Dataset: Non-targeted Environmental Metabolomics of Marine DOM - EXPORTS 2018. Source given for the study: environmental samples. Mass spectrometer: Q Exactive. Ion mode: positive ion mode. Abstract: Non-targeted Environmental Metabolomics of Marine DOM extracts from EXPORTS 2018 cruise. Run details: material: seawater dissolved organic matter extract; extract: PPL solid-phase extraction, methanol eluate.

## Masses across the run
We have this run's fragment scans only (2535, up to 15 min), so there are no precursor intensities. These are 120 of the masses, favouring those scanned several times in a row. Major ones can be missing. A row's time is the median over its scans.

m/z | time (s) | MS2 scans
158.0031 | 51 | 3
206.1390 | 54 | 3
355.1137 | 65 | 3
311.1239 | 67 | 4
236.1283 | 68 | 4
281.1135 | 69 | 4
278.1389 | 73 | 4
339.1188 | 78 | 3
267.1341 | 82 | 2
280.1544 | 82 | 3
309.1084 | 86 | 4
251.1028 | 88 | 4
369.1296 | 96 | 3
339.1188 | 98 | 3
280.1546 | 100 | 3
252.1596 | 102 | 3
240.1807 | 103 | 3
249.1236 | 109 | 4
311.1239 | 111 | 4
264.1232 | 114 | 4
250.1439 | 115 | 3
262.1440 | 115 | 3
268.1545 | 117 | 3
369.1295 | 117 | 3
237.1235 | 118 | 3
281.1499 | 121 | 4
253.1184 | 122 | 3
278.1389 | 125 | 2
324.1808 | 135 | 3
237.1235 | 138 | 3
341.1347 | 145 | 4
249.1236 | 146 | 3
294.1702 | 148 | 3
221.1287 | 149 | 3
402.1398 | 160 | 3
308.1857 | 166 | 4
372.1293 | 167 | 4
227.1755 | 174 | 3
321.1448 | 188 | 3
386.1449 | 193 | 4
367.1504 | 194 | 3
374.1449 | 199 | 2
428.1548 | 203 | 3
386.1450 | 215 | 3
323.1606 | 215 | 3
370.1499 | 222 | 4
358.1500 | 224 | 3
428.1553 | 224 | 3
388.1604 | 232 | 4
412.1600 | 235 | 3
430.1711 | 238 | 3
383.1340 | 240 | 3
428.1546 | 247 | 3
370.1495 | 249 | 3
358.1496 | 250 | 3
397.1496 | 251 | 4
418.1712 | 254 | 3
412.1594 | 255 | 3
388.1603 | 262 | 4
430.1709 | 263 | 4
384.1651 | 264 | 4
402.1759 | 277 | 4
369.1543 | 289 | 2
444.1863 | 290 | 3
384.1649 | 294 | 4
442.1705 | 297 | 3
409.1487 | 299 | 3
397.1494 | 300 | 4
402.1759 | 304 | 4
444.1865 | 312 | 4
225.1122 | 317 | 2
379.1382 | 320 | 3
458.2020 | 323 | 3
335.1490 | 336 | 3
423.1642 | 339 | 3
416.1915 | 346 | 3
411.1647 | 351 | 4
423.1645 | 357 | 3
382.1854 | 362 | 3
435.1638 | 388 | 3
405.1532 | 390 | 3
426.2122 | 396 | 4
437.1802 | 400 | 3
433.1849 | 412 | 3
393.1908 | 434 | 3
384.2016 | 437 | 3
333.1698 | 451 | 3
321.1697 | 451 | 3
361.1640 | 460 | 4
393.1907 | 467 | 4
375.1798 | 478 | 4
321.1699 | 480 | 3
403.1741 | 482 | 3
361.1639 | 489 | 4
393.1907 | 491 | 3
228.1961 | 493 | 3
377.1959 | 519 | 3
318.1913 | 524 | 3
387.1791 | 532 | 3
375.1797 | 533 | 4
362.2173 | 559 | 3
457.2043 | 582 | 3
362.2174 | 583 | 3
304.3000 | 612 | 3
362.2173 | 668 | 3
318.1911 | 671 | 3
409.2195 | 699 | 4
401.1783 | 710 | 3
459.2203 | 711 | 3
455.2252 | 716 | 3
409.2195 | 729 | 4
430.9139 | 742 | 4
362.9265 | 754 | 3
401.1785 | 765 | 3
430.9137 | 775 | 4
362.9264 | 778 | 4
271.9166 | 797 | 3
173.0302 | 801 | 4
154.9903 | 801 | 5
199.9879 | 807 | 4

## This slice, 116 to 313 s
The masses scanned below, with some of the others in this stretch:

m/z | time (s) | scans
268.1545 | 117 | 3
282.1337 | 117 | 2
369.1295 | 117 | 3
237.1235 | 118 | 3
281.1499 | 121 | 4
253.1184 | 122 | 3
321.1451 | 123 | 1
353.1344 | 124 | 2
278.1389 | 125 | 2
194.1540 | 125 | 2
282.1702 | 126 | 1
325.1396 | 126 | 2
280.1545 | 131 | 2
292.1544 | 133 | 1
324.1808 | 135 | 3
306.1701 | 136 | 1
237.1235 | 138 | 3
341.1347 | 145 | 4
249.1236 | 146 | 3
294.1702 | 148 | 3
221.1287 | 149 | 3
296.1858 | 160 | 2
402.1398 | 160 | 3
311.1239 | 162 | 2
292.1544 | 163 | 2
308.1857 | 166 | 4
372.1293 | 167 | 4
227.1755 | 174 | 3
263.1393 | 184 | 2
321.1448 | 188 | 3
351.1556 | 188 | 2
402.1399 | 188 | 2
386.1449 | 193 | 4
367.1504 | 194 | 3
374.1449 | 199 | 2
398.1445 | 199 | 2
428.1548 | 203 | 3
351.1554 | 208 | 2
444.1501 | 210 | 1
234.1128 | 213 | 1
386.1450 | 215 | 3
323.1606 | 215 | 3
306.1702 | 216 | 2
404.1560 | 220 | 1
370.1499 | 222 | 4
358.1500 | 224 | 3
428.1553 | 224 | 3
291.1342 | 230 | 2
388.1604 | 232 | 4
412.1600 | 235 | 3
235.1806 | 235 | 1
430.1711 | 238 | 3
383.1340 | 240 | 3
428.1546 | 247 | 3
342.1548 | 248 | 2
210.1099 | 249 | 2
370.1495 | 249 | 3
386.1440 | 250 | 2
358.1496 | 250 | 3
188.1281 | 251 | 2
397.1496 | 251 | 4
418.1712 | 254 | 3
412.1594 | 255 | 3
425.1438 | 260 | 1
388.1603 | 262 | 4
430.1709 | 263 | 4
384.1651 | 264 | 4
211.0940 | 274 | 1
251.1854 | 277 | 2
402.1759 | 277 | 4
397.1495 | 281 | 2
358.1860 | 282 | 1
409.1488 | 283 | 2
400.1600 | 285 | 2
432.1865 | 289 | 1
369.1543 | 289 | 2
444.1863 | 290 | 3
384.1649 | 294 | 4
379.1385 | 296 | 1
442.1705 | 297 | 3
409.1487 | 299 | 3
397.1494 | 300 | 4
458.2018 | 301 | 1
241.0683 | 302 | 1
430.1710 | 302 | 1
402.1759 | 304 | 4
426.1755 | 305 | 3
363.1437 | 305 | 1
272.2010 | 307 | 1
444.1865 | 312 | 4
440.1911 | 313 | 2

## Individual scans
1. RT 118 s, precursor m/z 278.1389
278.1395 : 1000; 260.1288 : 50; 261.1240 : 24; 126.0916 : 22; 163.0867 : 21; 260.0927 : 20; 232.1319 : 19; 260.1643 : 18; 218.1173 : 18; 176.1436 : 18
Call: Likely formula C15H19NO4 ([M+H]+, ion C15H20NO4+).
Fragment ions: m/z 126.0916 C7H12NO+; m/z 176.1436 C12H18N+; m/z 218.1173 C13H16NO2+; m/z 260.1288 C15H18NO3+; m/z 278.1395 C15H20NO4+ precursor

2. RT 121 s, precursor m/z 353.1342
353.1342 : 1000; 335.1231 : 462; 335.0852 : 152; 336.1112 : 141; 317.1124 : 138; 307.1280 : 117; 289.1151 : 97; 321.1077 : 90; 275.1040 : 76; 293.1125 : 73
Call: Ion formula probably C16H21N2O7+.
Fragment ions: m/z 289.1151 C12H19NO7+•; m/z 293.1125 C14H17N2O5+; m/z 307.1280 C15H19N2O5+; m/z 317.1124 C16H17N2O5+; m/z 321.1077 C15H17N2O6+; m/z 335.1231 C16H19N2O6+; m/z 353.1342 C16H21N2O7+ precursor

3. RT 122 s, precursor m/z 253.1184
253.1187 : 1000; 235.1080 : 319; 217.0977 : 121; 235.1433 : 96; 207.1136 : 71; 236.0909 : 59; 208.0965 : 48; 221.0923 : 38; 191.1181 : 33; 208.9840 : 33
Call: Likely formula C12H16N2O4 ([M+H]+, ion C12H17N2O4+).
Fragment ions: m/z 191.1181 C11H15N2O+; m/z 207.1136 C11H15N2O2+; m/z 208.0965 C11H14NO3+; m/z 217.0977 C12H13N2O2+; m/z 221.0923 C11H13N2O3+; m/z 235.1080 C12H15N2O3+; m/z 236.0909 C12H14NO4+; m/z 253.1187 C12H17N2O4+ precursor

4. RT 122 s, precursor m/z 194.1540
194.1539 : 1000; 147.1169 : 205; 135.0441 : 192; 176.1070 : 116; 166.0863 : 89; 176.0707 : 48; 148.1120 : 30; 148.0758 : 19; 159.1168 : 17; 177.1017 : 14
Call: Likely formula C12H19NO ([M+H]+, ion C12H20NO+).

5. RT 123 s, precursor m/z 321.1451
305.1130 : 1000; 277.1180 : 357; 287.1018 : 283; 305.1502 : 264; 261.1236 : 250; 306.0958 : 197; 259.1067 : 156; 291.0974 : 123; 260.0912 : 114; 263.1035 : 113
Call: Ion formula probably C16H21N2O5+. This scan alone may not settle the call.
Fragment ions: m/z 260.0912 C14H14NO4+; m/z 261.1236 C14H17N2O3+; m/z 263.1035 C13H15N2O4+; m/z 277.1180 C14H17N2O4+; m/z 287.1018 C15H15N2O4+; m/z 291.0974 C14H15N2O5+; m/z 305.1130 C15H17N2O5+

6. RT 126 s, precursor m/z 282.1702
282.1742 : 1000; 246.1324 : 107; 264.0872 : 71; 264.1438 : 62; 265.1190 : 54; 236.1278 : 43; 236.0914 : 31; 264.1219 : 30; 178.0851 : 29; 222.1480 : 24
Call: Losses from the precursor: C2H6O to 236.1278, C2H4O2 to 222.1480.

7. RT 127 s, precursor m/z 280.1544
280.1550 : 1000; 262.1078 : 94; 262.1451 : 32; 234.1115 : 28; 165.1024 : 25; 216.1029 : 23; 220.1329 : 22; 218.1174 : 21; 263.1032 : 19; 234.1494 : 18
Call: Ion formula probably C15H22NO4+.

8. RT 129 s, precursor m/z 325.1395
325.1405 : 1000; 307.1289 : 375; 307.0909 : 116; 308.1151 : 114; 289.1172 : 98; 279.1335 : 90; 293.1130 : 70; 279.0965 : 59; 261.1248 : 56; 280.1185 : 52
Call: Likely formula C15H20N2O6 ([M+H]+, ion C15H21N2O6+).
Fragment ions: m/z 279.1335 C14H19N2O4+; m/z 280.1185 C14H18NO5+; m/z 293.1130 C14H17N2O5+; m/z 307.1289 C15H19N2O5+; m/z 325.1405 C15H21N2O6+ precursor

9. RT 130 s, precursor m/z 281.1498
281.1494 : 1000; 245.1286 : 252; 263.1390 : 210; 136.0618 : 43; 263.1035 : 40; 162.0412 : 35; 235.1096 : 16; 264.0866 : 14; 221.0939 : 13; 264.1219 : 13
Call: The ion is C14H21N2O4+. This scan alone may not settle the call.
Fragment ions: m/z 245.1286 C14H17N2O2+; m/z 263.1390 C14H19N2O3+; m/z 281.1494 C14H21N2O4+ precursor

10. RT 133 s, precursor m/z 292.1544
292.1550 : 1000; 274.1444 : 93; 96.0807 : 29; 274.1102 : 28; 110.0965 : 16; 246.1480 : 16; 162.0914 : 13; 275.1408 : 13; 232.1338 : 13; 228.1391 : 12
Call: Likely formula C16H21NO4 ([M+H]+, ion C16H22NO4+).
Fragment ions: m/z 96.0807 C6H10N+; m/z 110.0965 C7H12N+; m/z 162.0914 C10H12NO+; m/z 228.1391 C15H18NO+; m/z 232.1338 C14H18NO2+; m/z 274.1444 C16H20NO3+; m/z 292.1550 C16H22NO4+ precursor

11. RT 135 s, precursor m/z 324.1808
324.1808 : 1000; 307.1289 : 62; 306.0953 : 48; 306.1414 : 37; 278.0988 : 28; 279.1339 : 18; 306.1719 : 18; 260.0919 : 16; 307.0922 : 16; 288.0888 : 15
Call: Ion formula probably C17H26NO5+. This ion alone may not settle the call.

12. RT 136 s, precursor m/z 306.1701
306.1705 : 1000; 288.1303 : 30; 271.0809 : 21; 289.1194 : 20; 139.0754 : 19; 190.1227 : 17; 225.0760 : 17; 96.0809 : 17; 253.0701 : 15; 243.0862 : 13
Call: Ion formula probably C17H24NO4+.
Fragment ions: m/z 96.0809 C6H10N+; m/z 139.0754 C8H11O2+; m/z 190.1227 C12H16NO+; m/z 306.1705 C17H24NO4+ precursor

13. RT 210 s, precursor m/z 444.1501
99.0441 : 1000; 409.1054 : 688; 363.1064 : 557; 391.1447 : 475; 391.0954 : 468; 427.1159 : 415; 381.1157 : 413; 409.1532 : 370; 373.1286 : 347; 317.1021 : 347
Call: Likely formula C19H22O11 ([M+NH4]+, ion C19H26NO11+).
Fragment ions: m/z 99.0441 C5H7O2+; m/z 317.1021 C17H17O6+; m/z 363.1064 C18H19O8+

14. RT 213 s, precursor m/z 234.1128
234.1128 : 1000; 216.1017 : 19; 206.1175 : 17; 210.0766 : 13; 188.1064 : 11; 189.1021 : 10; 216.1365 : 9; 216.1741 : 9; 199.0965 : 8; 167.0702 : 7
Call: The ion is C13H16NO3+.
Fragment ions: m/z 167.0702 C9H11O3+; m/z 188.1064 C12H14NO+; m/z 206.1175 C12H16NO2+; m/z 216.1017 C13H14NO2+; m/z 234.1128 C13H16NO3+ precursor

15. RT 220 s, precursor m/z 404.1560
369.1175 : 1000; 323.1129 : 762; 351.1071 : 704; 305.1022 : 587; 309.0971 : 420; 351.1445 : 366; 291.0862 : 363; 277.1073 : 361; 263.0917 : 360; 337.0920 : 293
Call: Likely formula C17H22O10 ([M+NH4]+, ion C17H26NO10+).
Fragment ions: m/z 263.0917 C14H15O5+; m/z 277.1073 C15H17O5+; m/z 291.0862 C15H15O6+; m/z 305.1022 C16H17O6+; m/z 309.0971 C15H17O7+; m/z 323.1129 C16H19O7+; m/z 337.0920 C16H17O8+; m/z 351.1071 C17H19O8+; m/z 369.1175 C17H21O9+

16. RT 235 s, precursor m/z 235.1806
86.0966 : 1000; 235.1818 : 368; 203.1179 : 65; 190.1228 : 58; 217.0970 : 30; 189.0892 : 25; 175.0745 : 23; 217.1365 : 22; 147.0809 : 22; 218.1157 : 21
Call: Likely formula C14H22N2O ([M+H]+, ion C14H23N2O+).
Fragment ions: m/z 86.0966 C5H12N+; m/z 190.1228 C12H16NO+; m/z 235.1818 C14H23N2O+ precursor

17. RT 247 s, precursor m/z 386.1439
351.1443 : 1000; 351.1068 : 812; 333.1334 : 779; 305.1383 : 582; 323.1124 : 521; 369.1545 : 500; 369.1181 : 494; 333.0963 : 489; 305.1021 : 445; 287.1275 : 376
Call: The ion is C17H24NO9+.
Fragment ions: m/z 305.1021 C16H17O6+; m/z 323.1124 C16H19O7+; m/z 333.0963 C17H17O7+; m/z 351.1068 C17H19O8+; m/z 369.1181 C17H21O9+

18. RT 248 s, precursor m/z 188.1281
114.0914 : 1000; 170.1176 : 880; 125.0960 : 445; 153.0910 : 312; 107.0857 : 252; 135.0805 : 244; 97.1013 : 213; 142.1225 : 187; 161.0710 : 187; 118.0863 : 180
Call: The ion is C9H18NO3+.
Fragment ions: m/z 97.1013 C7H13+; m/z 107.0857 C8H11+; m/z 114.0914 C6H12NO+; m/z 118.0863 C5H12NO2+; m/z 125.0960 C8H13O+; m/z 135.0805 C9H11O+; m/z 142.1225 C8H16NO+; m/z 153.0910 C9H13O2+; m/z 170.1176 C9H16NO2+

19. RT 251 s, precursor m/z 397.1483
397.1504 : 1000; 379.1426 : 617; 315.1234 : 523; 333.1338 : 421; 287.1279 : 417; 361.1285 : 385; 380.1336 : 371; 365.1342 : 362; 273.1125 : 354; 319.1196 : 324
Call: Likely formula C19H24O9 ([M+H]+, ion C19H25O9+).
Fragment ions: m/z 273.1125 C16H17O4+; m/z 287.1279 C17H19O4+; m/z 315.1234 C18H19O5+; m/z 333.1338 C18H21O6+; m/z 361.1285 C19H21O7+; m/z 397.1504 C19H25O9+ precursor

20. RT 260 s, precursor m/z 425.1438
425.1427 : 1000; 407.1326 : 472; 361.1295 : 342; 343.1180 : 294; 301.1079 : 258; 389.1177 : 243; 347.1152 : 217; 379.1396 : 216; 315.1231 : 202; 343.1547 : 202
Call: The ion is C20H25O10+.
Fragment ions: m/z 301.1079 C17H17O5+; m/z 315.1231 C18H19O5+; m/z 343.1180 C19H19O6+; m/z 361.1295 C19H21O7+; m/z 379.1396 C19H23O8+; m/z 407.1326 C20H23O9+; m/z 425.1427 C20H25O10+ precursor

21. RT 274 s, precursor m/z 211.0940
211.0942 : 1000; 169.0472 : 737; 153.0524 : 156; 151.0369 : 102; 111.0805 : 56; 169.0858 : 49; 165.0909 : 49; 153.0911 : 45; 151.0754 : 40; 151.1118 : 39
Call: Likely formula C9H16O4 ([M+Na]+, ion C9H16NaO4+).
Fragment ions: m/z 111.0805 C7H11O+; m/z 151.0369 C6H8NaO3+; m/z 151.0754 C9H11O2+; m/z 153.0524 C6H10NaO3+; m/z 153.0911 C9H13O2+; m/z 169.0472 C6H10NaO4+; m/z 169.0858 C9H13O3+; m/z 211.0942 C9H16NaO4+ precursor

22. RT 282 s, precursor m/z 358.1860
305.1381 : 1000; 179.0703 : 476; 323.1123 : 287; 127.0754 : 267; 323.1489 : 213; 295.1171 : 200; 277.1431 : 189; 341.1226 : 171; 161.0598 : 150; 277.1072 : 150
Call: Likely formula C17H24O7 ([M+NH4]+, ion C17H28NO7+).
Fragment ions: m/z 127.0754 C7H11O2+; m/z 161.0598 C10H9O2+; m/z 179.0703 C10H11O3+; m/z 277.1072 C15H17O5+; m/z 277.1431 C16H21O4+; m/z 295.1171 C15H19O6+; m/z 305.1381 C17H21O5+; m/z 323.1489 C17H23O6+

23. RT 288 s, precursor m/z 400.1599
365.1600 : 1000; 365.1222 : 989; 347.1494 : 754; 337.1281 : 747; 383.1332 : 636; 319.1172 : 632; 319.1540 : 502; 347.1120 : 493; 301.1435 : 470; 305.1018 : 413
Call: Likely formula C18H22O9 ([M+NH4]+, ion C18H26NO9+).
Fragment ions: m/z 305.1018 C16H17O6+; m/z 319.1172 C17H19O6+; m/z 337.1281 C17H21O7+; m/z 347.1120 C18H19O7+; m/z 365.1222 C18H21O8+; m/z 383.1332 C18H23O9+

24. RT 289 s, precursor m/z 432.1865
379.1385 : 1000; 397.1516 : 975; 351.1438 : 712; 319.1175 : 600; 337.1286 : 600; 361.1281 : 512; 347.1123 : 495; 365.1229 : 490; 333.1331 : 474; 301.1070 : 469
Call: Likely formula C19H26O10 ([M+NH4]+, ion C19H30NO10+).
Fragment ions: m/z 301.1070 C17H17O5+; m/z 319.1175 C17H19O6+; m/z 333.1331 C18H21O6+; m/z 337.1286 C17H21O7+; m/z 347.1123 C18H19O7+; m/z 351.1438 C18H23O7+; m/z 361.1281 C19H21O7+; m/z 365.1229 C18H21O8+; m/z 379.1385 C19H23O8+

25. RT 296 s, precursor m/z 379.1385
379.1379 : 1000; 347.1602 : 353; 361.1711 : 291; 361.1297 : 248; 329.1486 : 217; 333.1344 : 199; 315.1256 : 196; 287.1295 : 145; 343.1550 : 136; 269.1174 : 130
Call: Ion formula probably C19H23O8+.

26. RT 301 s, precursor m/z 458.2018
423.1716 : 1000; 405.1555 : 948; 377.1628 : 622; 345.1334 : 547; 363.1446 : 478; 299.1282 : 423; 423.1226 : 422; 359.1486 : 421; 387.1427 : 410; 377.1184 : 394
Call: The ion is C21H32NO10+.
Fragment ions: m/z 299.1282 C18H19O4+; m/z 345.1334 C19H21O6+; m/z 359.1486 C20H23O6+; m/z 363.1446 C19H23O7+; m/z 387.1427 C21H23O7+; m/z 405.1555 C21H25O8+

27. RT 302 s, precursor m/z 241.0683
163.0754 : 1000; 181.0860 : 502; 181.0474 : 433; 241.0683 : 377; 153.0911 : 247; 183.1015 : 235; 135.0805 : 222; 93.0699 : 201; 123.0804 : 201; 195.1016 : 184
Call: The ion is C9H14NaO6+.

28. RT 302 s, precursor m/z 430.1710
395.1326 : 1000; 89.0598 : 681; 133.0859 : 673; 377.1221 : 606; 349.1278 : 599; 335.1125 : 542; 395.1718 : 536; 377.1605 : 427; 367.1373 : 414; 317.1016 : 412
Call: Likely formula C19H24O10 ([M+NH4]+, ion C19H28NO10+). This scan alone may not settle the call.
Fragment ions: m/z 89.0598 C4H9O2+; m/z 133.0859 C6H13O3+; m/z 317.1016 C17H17O6+; m/z 335.1125 C17H19O7+; m/z 349.1278 C18H21O7+; m/z 377.1221 C19H21O8+; m/z 395.1326 C19H23O9+

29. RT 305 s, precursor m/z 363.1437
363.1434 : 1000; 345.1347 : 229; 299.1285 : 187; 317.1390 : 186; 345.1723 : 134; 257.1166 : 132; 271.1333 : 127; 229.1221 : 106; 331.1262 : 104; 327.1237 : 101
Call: Likely formula C19H22O7 ([M+H]+, ion C19H23O7+).
Fragment ions: m/z 229.1221 C15H17O2+; m/z 257.1166 C16H17O3+; m/z 271.1333 C17H19O3+; m/z 299.1285 C18H19O4+; m/z 317.1390 C18H21O5+; m/z 327.1237 C19H19O5+; m/z 363.1434 C19H23O7+ precursor

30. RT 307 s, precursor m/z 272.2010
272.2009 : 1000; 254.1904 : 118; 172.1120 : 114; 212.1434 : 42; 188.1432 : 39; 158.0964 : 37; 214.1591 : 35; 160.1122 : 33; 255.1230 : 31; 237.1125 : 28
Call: Likely formula C18H25NO ([M+H]+, ion C18H26NO+).
Fragment ions: m/z 158.0964 C11H12N+; m/z 160.1122 C11H14N+; m/z 172.1120 C12H14N+; m/z 188.1432 C13H18N+; m/z 212.1434 C15H18N+; m/z 214.1591 C15H20N+; m/z 254.1904 C18H24N+; m/z 272.2009 C18H26NO+ precursor

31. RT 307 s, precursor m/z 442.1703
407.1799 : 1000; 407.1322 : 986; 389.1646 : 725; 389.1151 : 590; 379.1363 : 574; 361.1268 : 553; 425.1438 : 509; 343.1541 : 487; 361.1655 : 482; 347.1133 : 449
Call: Likely formula C20H24O10 ([M+NH4]+, ion C20H28NO10+).

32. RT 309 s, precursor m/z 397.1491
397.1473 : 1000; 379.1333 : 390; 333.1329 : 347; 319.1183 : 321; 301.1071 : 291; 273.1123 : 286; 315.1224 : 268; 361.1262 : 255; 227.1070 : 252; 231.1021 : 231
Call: Likely formula C19H24O9 ([M+H]+, ion C19H25O9+).
Fragment ions: m/z 227.1070 C15H15O2+; m/z 231.1021 C14H15O3+; m/z 273.1123 C16H17O4+; m/z 301.1071 C17H17O5+; m/z 315.1224 C18H19O5+; m/z 319.1183 C17H19O6+; m/z 333.1329 C18H21O6+; m/z 397.1473 C19H25O9+ precursor

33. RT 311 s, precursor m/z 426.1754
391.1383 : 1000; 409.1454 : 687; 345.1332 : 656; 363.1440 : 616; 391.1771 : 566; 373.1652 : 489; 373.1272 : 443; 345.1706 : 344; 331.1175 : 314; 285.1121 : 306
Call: Likely formula C20H24O9 ([M+NH4]+, ion C20H28NO9+).
Fragment ions: m/z 285.1121 C17H17O4+; m/z 331.1175 C18H19O6+; m/z 345.1332 C19H21O6+; m/z 363.1440 C19H23O7+; m/z 373.1272 C20H21O7+; m/z 391.1383 C20H23O8+

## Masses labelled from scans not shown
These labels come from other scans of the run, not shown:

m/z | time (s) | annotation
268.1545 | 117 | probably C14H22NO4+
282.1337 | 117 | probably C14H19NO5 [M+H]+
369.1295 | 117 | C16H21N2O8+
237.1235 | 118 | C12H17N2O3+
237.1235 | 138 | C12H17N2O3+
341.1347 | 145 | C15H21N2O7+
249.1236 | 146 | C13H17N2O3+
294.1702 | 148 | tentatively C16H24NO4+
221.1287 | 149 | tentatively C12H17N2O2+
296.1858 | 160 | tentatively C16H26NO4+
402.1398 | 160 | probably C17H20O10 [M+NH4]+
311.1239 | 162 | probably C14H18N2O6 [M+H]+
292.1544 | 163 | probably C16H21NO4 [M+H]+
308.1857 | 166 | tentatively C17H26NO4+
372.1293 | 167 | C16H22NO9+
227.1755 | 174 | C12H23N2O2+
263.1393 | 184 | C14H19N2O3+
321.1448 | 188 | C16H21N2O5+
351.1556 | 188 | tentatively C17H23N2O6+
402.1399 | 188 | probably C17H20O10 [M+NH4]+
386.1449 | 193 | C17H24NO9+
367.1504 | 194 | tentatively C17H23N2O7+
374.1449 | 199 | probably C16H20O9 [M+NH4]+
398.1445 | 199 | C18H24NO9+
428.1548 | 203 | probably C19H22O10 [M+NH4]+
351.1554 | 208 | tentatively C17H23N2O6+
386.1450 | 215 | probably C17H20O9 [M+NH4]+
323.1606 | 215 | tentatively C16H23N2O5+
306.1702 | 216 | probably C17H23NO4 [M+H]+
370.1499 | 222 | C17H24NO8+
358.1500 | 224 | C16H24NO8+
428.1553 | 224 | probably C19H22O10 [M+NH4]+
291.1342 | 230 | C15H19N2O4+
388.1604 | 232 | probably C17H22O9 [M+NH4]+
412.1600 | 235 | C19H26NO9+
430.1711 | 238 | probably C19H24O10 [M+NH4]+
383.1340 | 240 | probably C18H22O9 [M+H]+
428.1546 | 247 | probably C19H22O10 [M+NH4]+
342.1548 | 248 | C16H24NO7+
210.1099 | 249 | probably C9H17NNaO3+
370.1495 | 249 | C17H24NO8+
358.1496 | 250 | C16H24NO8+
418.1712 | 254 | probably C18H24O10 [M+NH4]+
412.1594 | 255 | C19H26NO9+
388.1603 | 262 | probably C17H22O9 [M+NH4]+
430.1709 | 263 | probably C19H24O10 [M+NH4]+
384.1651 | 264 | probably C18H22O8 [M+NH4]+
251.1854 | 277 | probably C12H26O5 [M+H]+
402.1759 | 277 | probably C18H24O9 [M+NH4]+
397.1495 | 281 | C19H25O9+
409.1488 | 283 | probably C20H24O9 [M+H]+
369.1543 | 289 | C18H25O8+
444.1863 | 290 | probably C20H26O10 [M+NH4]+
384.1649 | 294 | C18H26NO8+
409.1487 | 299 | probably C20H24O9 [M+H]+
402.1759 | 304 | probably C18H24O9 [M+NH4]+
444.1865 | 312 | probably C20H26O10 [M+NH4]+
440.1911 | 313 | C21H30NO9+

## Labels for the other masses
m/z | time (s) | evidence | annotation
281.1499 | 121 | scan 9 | probably C14H21N2O4+
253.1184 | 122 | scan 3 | probably C12H16N2O4 [M+H]+
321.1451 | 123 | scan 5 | tentatively C16H21N2O5+
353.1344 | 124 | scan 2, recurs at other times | tentatively C16H21N2O7+ (perhaps background, or a peak's tail)
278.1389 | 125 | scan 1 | probably C15H19NO4 [M+H]+
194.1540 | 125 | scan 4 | probably C12H19NO [M+H]+
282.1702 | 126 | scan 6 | not assigned
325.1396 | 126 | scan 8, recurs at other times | probably C15H20N2O6 [M+H]+ (perhaps background, or a peak's tail)
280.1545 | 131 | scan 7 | tentatively C15H22NO4+
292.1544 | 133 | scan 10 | probably C16H21NO4 [M+H]+
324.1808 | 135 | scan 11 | tentatively C17H26NO5+
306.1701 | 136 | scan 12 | tentatively C17H24NO4+
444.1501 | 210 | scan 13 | probably C19H22O11 [M+NH4]+
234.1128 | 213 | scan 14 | C13H16NO3+
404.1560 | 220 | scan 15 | probably C17H22O10 [M+NH4]+
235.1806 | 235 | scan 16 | probably C14H22N2O [M+H]+
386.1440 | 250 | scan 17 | C17H24NO9+
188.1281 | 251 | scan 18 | C9H18NO3+
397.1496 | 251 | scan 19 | probably C19H24O9 [M+H]+
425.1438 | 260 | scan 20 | C20H25O10+
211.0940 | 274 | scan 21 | probably C9H16O4 [M+Na]+
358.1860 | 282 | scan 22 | probably C17H24O7 [M+NH4]+
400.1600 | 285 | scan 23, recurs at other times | probably C18H22O9 [M+NH4]+ (perhaps background, or a peak's tail)
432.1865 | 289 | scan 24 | probably C19H26O10 [M+NH4]+
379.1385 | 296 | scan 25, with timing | probably [M+H-H2O]+ of the molecule that gives 397.1494 (C19H24O9)
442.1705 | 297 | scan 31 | probably C20H24O10 [M+NH4]+
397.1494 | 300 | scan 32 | probably C19H24O9 [M+H]+
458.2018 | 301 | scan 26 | C21H32NO10+
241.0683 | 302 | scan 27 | probably C9H14NaO6+
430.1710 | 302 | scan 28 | probably C19H24O10 [M+NH4]+
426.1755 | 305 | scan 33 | probably C20H24O9 [M+NH4]+
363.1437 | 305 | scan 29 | probably C19H22O7 [M+H]+
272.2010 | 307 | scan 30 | probably C18H25NO [M+H]+

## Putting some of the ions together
- At 300 s, 2 masses probably come from one molecule, C19H24O9: 397.1494 [M+H]+ and 379.1385 [M+H-H2O]+.